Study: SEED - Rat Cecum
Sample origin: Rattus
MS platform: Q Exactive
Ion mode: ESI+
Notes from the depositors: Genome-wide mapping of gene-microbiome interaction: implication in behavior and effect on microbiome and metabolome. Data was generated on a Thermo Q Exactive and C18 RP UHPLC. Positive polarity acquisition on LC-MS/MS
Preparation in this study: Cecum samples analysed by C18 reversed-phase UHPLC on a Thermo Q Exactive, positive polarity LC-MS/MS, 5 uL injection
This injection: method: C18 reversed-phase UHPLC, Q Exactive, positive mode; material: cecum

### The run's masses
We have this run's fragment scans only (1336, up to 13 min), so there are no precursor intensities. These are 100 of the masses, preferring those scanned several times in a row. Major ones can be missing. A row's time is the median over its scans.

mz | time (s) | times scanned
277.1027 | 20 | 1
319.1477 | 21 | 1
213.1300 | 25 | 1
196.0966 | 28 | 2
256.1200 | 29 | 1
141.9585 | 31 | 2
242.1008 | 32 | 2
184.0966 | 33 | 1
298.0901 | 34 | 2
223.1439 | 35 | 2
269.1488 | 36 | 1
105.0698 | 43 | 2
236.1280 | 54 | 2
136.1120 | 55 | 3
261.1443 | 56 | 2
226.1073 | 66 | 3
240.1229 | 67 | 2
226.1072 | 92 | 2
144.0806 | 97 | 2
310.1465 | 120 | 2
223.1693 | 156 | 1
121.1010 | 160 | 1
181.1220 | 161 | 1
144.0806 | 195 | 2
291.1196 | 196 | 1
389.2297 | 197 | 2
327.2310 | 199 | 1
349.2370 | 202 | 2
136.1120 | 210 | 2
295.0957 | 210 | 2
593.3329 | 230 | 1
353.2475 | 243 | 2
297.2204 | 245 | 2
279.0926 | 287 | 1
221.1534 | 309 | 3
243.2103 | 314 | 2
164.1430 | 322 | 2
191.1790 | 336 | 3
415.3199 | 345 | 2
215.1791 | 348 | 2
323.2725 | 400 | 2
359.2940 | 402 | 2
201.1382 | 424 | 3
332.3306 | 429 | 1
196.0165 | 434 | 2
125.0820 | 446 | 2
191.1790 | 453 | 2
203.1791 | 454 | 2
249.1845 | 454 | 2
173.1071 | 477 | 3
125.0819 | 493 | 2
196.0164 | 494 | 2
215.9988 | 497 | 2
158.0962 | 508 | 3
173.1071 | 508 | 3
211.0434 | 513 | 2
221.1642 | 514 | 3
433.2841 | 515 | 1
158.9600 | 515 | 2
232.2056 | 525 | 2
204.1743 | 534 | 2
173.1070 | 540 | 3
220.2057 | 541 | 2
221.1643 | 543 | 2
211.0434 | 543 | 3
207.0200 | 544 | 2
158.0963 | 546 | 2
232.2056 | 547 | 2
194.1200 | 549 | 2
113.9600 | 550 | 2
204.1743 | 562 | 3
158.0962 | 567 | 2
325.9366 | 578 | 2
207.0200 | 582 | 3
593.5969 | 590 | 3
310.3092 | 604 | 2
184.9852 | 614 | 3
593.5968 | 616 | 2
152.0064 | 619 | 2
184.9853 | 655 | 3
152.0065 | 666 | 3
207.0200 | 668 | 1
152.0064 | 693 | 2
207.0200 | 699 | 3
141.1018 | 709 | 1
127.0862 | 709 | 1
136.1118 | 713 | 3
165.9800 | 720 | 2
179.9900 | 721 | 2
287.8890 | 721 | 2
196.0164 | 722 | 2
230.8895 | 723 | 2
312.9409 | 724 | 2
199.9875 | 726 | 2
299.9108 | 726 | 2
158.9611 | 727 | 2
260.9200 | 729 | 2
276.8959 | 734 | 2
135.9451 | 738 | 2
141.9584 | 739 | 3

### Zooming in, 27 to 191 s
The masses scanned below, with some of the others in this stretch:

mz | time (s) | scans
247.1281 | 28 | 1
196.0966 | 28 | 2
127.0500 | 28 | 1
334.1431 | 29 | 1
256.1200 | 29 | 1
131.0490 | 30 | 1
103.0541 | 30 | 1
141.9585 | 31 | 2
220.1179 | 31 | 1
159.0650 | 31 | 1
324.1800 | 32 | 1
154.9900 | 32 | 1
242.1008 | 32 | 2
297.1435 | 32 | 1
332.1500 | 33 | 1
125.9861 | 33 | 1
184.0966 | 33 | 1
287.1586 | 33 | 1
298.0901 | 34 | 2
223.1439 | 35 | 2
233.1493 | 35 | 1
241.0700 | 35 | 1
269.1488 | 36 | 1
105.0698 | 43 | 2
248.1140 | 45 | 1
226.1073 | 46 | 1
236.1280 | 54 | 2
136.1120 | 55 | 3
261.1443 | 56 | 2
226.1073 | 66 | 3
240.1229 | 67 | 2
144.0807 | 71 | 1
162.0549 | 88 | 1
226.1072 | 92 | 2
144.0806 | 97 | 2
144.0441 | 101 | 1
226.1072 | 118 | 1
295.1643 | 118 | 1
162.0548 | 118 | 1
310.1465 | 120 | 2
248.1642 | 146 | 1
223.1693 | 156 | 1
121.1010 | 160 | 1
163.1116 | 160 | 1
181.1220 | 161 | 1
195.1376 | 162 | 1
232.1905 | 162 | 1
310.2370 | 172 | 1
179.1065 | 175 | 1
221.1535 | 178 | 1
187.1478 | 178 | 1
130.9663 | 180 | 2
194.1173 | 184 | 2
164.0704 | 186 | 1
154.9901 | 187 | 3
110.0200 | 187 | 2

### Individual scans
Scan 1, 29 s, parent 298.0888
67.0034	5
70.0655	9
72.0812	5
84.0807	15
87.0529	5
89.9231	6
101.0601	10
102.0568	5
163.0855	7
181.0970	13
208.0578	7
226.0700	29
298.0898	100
Tentative composition C11H17NNaO7+. Estimated probability 0.73.
Annotated peaks: 70.0655: C4H8N+; 72.0812: C4H10N+; 84.0807: C5H10N+; 101.0601: C5H9O2+; 208.0578: C8H11NNaO4+ loss of C3H6O3; 226.0700: C10H12NO5+; 298.0898: C11H17NNaO7+ (precursor)
Possible structures for C11H17NO7 [M+Na]+ (probability): 0.14 CC(O)=NC1C2OCC(O2)C(O)C1OC(C)C(=O)O; 0.86 something else

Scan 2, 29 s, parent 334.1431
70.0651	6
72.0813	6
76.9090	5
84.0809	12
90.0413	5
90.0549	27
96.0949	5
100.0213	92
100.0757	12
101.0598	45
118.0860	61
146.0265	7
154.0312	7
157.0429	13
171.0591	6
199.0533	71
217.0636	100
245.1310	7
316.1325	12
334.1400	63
Mass differences fit H2O to 316.1325. By mass alone: 118.0860 C5H12NO2+, 101.0598 C5H9O2+, 100.0757 C5H10NO+, 90.0549 C3H8NO2+, 84.0809 C5H10N+, 72.0813 C4H10N+, 70.0651 C4H8N+. Formula candidates: C13H24N3O5S+, score 0.08. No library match.

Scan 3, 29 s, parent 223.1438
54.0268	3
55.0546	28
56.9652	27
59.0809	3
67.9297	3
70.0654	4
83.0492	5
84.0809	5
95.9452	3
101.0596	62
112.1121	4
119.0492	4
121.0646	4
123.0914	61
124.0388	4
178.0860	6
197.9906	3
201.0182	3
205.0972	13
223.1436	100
Tentative composition C12H19N2O2+. Estimated probability 0.64.
Annotated peaks: 55.0546: C4H7+; 70.0654: C4H8N+; 83.0492: C5H7O+; 84.0809: C5H10N+; 101.0596: C5H9O2+; 112.1121: C7H14N+; 119.0492: C8H7O+; 121.0646: C8H9O+; 123.0914: C7H11N2+; 124.0388: C6H6NO2+ loss of C6H13N; 178.0860: C10H12NO2+ loss of C2H7N; 223.1436: C12H19N2O2+ (precursor)

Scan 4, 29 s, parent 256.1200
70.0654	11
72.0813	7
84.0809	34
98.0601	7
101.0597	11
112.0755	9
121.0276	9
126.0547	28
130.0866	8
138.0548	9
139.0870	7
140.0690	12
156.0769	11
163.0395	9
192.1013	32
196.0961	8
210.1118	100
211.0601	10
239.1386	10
By mass alone: 139.0870 C7H11N2O+, 130.0866 C6H12NO2+, 112.0755 C6H10NO+, 98.0601 C5H8NO+, 84.0809 C5H10N+, 72.0813 C4H10N+, 70.0654 C4H8N+. No formula scored well. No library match.

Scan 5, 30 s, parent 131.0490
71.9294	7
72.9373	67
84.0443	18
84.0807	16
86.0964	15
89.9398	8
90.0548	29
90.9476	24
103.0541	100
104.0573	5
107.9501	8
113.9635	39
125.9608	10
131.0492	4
Mass differences fit CO to 103.0541. By mass alone: 103.0541 C8H7+, 84.0807 C5H10N+. No formula scored well. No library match.

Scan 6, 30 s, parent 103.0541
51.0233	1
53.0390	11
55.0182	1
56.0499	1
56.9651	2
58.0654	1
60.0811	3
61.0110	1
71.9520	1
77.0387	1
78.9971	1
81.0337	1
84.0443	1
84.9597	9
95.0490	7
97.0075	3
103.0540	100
The ion is C8H7+. A better scan would help confirm this.

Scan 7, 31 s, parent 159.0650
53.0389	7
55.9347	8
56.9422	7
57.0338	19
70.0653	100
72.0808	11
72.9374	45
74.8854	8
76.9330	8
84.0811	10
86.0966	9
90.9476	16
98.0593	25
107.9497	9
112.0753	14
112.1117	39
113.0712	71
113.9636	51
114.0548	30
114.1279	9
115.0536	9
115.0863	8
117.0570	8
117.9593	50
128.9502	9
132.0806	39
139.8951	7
By mass alone: 114.0548 C5H8NO2+, 113.0712 C5H9N2O+, 57.0338 C3H5O+, 53.0389 C4H5+. No formula scored well. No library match.

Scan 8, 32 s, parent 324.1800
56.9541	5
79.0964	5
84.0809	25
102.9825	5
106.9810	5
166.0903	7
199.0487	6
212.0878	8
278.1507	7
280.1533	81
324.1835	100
By mass alone: 84.0809 C5H10N+. Formula candidates: C17H26NO5+, score 0.49. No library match.

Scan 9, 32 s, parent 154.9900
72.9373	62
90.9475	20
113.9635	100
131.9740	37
Reads as inorganic or metal-containing ion. Estimated probability 0.80.

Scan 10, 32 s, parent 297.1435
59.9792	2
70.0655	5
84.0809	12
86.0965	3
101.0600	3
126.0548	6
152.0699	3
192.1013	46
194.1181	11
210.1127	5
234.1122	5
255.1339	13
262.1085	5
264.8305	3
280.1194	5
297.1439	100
The ion is C14H21N2O5+. A better scan would help confirm this. Estimated probability 0.96.
Annotated peaks: 70.0655: C4H8N+; 84.0809: C5H10N+; 86.0965: C5H12N+; 101.0600: C5H9O2+; 126.0548: C6H8NO2+; 152.0699: C8H10NO2+; 192.1013: C11H14NO2+; 194.1181: C11H16NO2+; 210.1127: C11H16NO3+ loss of C3H5NO2; 234.1122: C13H16NO3+ loss of CH5NO2; 255.1339: C12H19N2O4+ loss of C2H2O; 297.1439: C14H21N2O5+ (precursor)
Possible structures for C14H20N2O5 [M+H]+ (probability): 0.10 CC(=O)NC(CCCCn1cc(O)c(=O)cc1C)C(=O)O (in silico); 0.04 CC(=O)NC(CCCCn1ccc(=O)c(O)c1C)C(=O)O (in silico); 0.04 CC(=O)NC(CCCCNCC(=O)c1ccco1)C(=O)O (in silico); 0.82 something else

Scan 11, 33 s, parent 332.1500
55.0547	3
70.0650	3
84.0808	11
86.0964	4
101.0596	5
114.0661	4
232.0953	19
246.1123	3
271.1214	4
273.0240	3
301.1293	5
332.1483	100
Tentative composition C18H22NO5+. A better scan would help confirm this. Estimated probability 0.77.
Annotated peaks: 55.0547: C4H7+; 70.0650: C4H8N+; 84.0808: C5H10N+; 86.0964: C5H12N+; 101.0596: C5H9O2+; 246.1123: C14H16NO3+ loss of C4H6O2; 301.1293: C17H19NO4+•; 332.1483: C18H22NO5+ (precursor)
Possible structures for C18H21NO5 [M+H]+ (probability): 0.24 Undulatine, COc1c2c(cc3c1OCO3)C13CCN(C2)C1CC(OC)C1OC13; 0.76 something else

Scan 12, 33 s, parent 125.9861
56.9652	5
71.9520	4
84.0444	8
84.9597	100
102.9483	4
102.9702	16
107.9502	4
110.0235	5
Reads as calcium adduct ion (CaC3H4NO2+). Estimated probability 0.65.

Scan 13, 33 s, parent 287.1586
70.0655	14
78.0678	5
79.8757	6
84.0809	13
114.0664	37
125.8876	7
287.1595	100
Tentative composition C13H23N2O5+. A better scan would help confirm this. Estimated probability 0.80.
Annotated peaks: 70.0655: C4H8N+; 84.0809: C5H10N+; 287.1595: C13H23N2O5+ (precursor)

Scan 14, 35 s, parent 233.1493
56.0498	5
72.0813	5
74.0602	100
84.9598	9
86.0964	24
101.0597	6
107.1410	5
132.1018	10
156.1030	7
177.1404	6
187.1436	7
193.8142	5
C10H21N2O4+; most likely C10H20N2O4 as [M+H]+. No structure assigned. Estimated probability 0.96. Class: Carboxylic acids and derivatives.
Annotated peaks: 56.0498: C3H6N+; 72.0813: C4H10N+; 74.0602: C3H8NO+; 86.0964: C5H12N+; 101.0597: C5H9O2+; 132.1018: C6H14NO2+; 187.1436: C9H19N2O2+ loss of CH2O2

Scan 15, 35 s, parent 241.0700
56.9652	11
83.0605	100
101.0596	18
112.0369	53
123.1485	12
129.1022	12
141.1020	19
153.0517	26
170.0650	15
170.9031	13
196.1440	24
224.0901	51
By mass alone: 101.0596 C5H9O2+, 83.0605 C4H7N2+. No formula scored well. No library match.

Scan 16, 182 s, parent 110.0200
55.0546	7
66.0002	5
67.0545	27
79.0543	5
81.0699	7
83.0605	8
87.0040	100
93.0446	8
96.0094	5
Reads as inorganic or metal-containing ion. A better scan would help confirm this. Estimated probability 0.90.

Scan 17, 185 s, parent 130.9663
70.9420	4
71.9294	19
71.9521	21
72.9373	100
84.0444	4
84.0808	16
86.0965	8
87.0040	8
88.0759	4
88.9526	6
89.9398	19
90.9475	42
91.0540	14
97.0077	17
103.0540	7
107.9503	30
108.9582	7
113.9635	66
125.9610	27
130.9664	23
Reads as inorganic or metal-containing ion. Estimated probability 0.80.

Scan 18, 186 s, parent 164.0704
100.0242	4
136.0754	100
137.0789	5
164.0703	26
The ion is C9H10NO2+. A better scan would help confirm this. Estimated probability 0.97.
Annotated peaks: 136.0754: C8H10NO+ loss of CO; 164.0703: C9H10NO2+ (precursor)
Possible structures for C9H11NO3 [M+H-H2O]+ (probability): 0.27 Tyrosine, NC(Cc1ccc(O)cc1)C(=O)O; 0.73 something else

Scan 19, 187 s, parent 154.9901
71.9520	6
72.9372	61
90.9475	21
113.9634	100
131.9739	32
Reads as inorganic or metal-containing ion. Estimated probability 0.80.

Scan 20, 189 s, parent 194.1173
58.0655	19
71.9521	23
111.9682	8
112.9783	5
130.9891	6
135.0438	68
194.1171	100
C11H16NO2+; most likely C11H16NO2 as [M]+. No structure assigned. Estimated probability 0.81.
Annotated peaks: 58.0655: C3H8N+; 135.0438: C8H7O2+ loss of C3H9N; 194.1171: C11H16NO2+ (precursor)
Possible structures for C11H16NO2 [M]+ (probability): 0.48 (4-carboxyphenyl)methyl-trimethylazanium, C[N+](C)(C)Cc1ccc(C(=O)O)cc1; 0.03 (3-carboxyphenyl)methyl-trimethylazanium, C[N+](C)(C)Cc1cccc(C(=O)O)c1; 0.49 something else

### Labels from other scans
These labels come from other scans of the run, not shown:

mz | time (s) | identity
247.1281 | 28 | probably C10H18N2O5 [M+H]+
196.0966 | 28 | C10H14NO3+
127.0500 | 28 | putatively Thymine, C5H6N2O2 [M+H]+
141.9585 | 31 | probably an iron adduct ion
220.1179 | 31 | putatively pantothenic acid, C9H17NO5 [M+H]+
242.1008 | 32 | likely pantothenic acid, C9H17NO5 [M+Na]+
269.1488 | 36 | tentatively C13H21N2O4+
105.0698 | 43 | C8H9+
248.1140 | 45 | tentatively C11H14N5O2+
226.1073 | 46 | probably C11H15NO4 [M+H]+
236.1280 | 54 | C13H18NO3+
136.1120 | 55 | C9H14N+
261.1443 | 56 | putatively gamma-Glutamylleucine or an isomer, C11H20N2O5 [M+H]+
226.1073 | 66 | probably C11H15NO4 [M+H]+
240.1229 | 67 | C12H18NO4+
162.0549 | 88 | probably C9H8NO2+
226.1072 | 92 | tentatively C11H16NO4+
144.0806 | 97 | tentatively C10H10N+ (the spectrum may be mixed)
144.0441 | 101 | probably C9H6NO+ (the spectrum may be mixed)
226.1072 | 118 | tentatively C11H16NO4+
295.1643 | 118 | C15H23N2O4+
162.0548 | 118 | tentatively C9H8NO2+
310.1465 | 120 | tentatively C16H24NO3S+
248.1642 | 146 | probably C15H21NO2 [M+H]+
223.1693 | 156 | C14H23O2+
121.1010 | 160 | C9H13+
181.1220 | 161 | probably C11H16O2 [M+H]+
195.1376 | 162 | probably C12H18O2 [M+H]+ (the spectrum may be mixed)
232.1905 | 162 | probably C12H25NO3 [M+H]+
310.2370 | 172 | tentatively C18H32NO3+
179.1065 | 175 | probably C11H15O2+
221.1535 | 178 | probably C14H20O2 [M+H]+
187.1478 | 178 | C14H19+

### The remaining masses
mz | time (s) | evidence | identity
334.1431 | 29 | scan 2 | unknown
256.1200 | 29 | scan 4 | unknown
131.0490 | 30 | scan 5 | unknown
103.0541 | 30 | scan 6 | probably C8H7+
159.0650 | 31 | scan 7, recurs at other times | unknown (perhaps background, or a peak's tail)
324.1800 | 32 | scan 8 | unknown
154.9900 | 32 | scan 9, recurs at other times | probably an inorganic or metal-containing ion (perhaps background, or a peak's tail)
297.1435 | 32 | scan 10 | probably C14H21N2O5+
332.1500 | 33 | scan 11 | tentatively C18H22NO5+
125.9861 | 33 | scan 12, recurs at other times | probably a calcium adduct ion (perhaps background, or a peak's tail)
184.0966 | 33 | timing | probably [M+H-2H2O]+ of the molecule that gives 220.1179 (putatively pantothenic acid)
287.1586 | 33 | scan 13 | tentatively C13H23N2O5+
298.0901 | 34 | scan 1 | tentatively C11H17NNaO7+
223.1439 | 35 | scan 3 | tentatively C12H19N2O2+
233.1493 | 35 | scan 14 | probably C10H20N2O4 [M+H]+
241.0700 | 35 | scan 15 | unknown
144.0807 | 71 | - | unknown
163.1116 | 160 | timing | probably [M+H-H2O]+ of the molecule that gives 181.1220 (C11H16O2)
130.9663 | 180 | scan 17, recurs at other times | probably an inorganic or metal-containing ion (perhaps background, or a peak's tail)
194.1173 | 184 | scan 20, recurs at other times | probably C11H16NO2 [M]+ (perhaps background, or a peak's tail)
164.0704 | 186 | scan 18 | probably C9H10NO2+
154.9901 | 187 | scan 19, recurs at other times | probably an inorganic or metal-containing ion (perhaps background, or a peak's tail)
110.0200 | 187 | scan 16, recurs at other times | probably an inorganic or metal-containing ion (perhaps background, or a peak's tail)

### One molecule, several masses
- At 31 s, 2 masses probably come from one molecule, putatively pantothenic acid (C9H17NO5): 220.1179 [M+H]+ and 184.0966 [M+H-2H2O]+.
- At 161 s, 2 masses probably come from one molecule, C11H16O2: 181.1220 [M+H]+ and 163.1116 [M+H-H2O]+.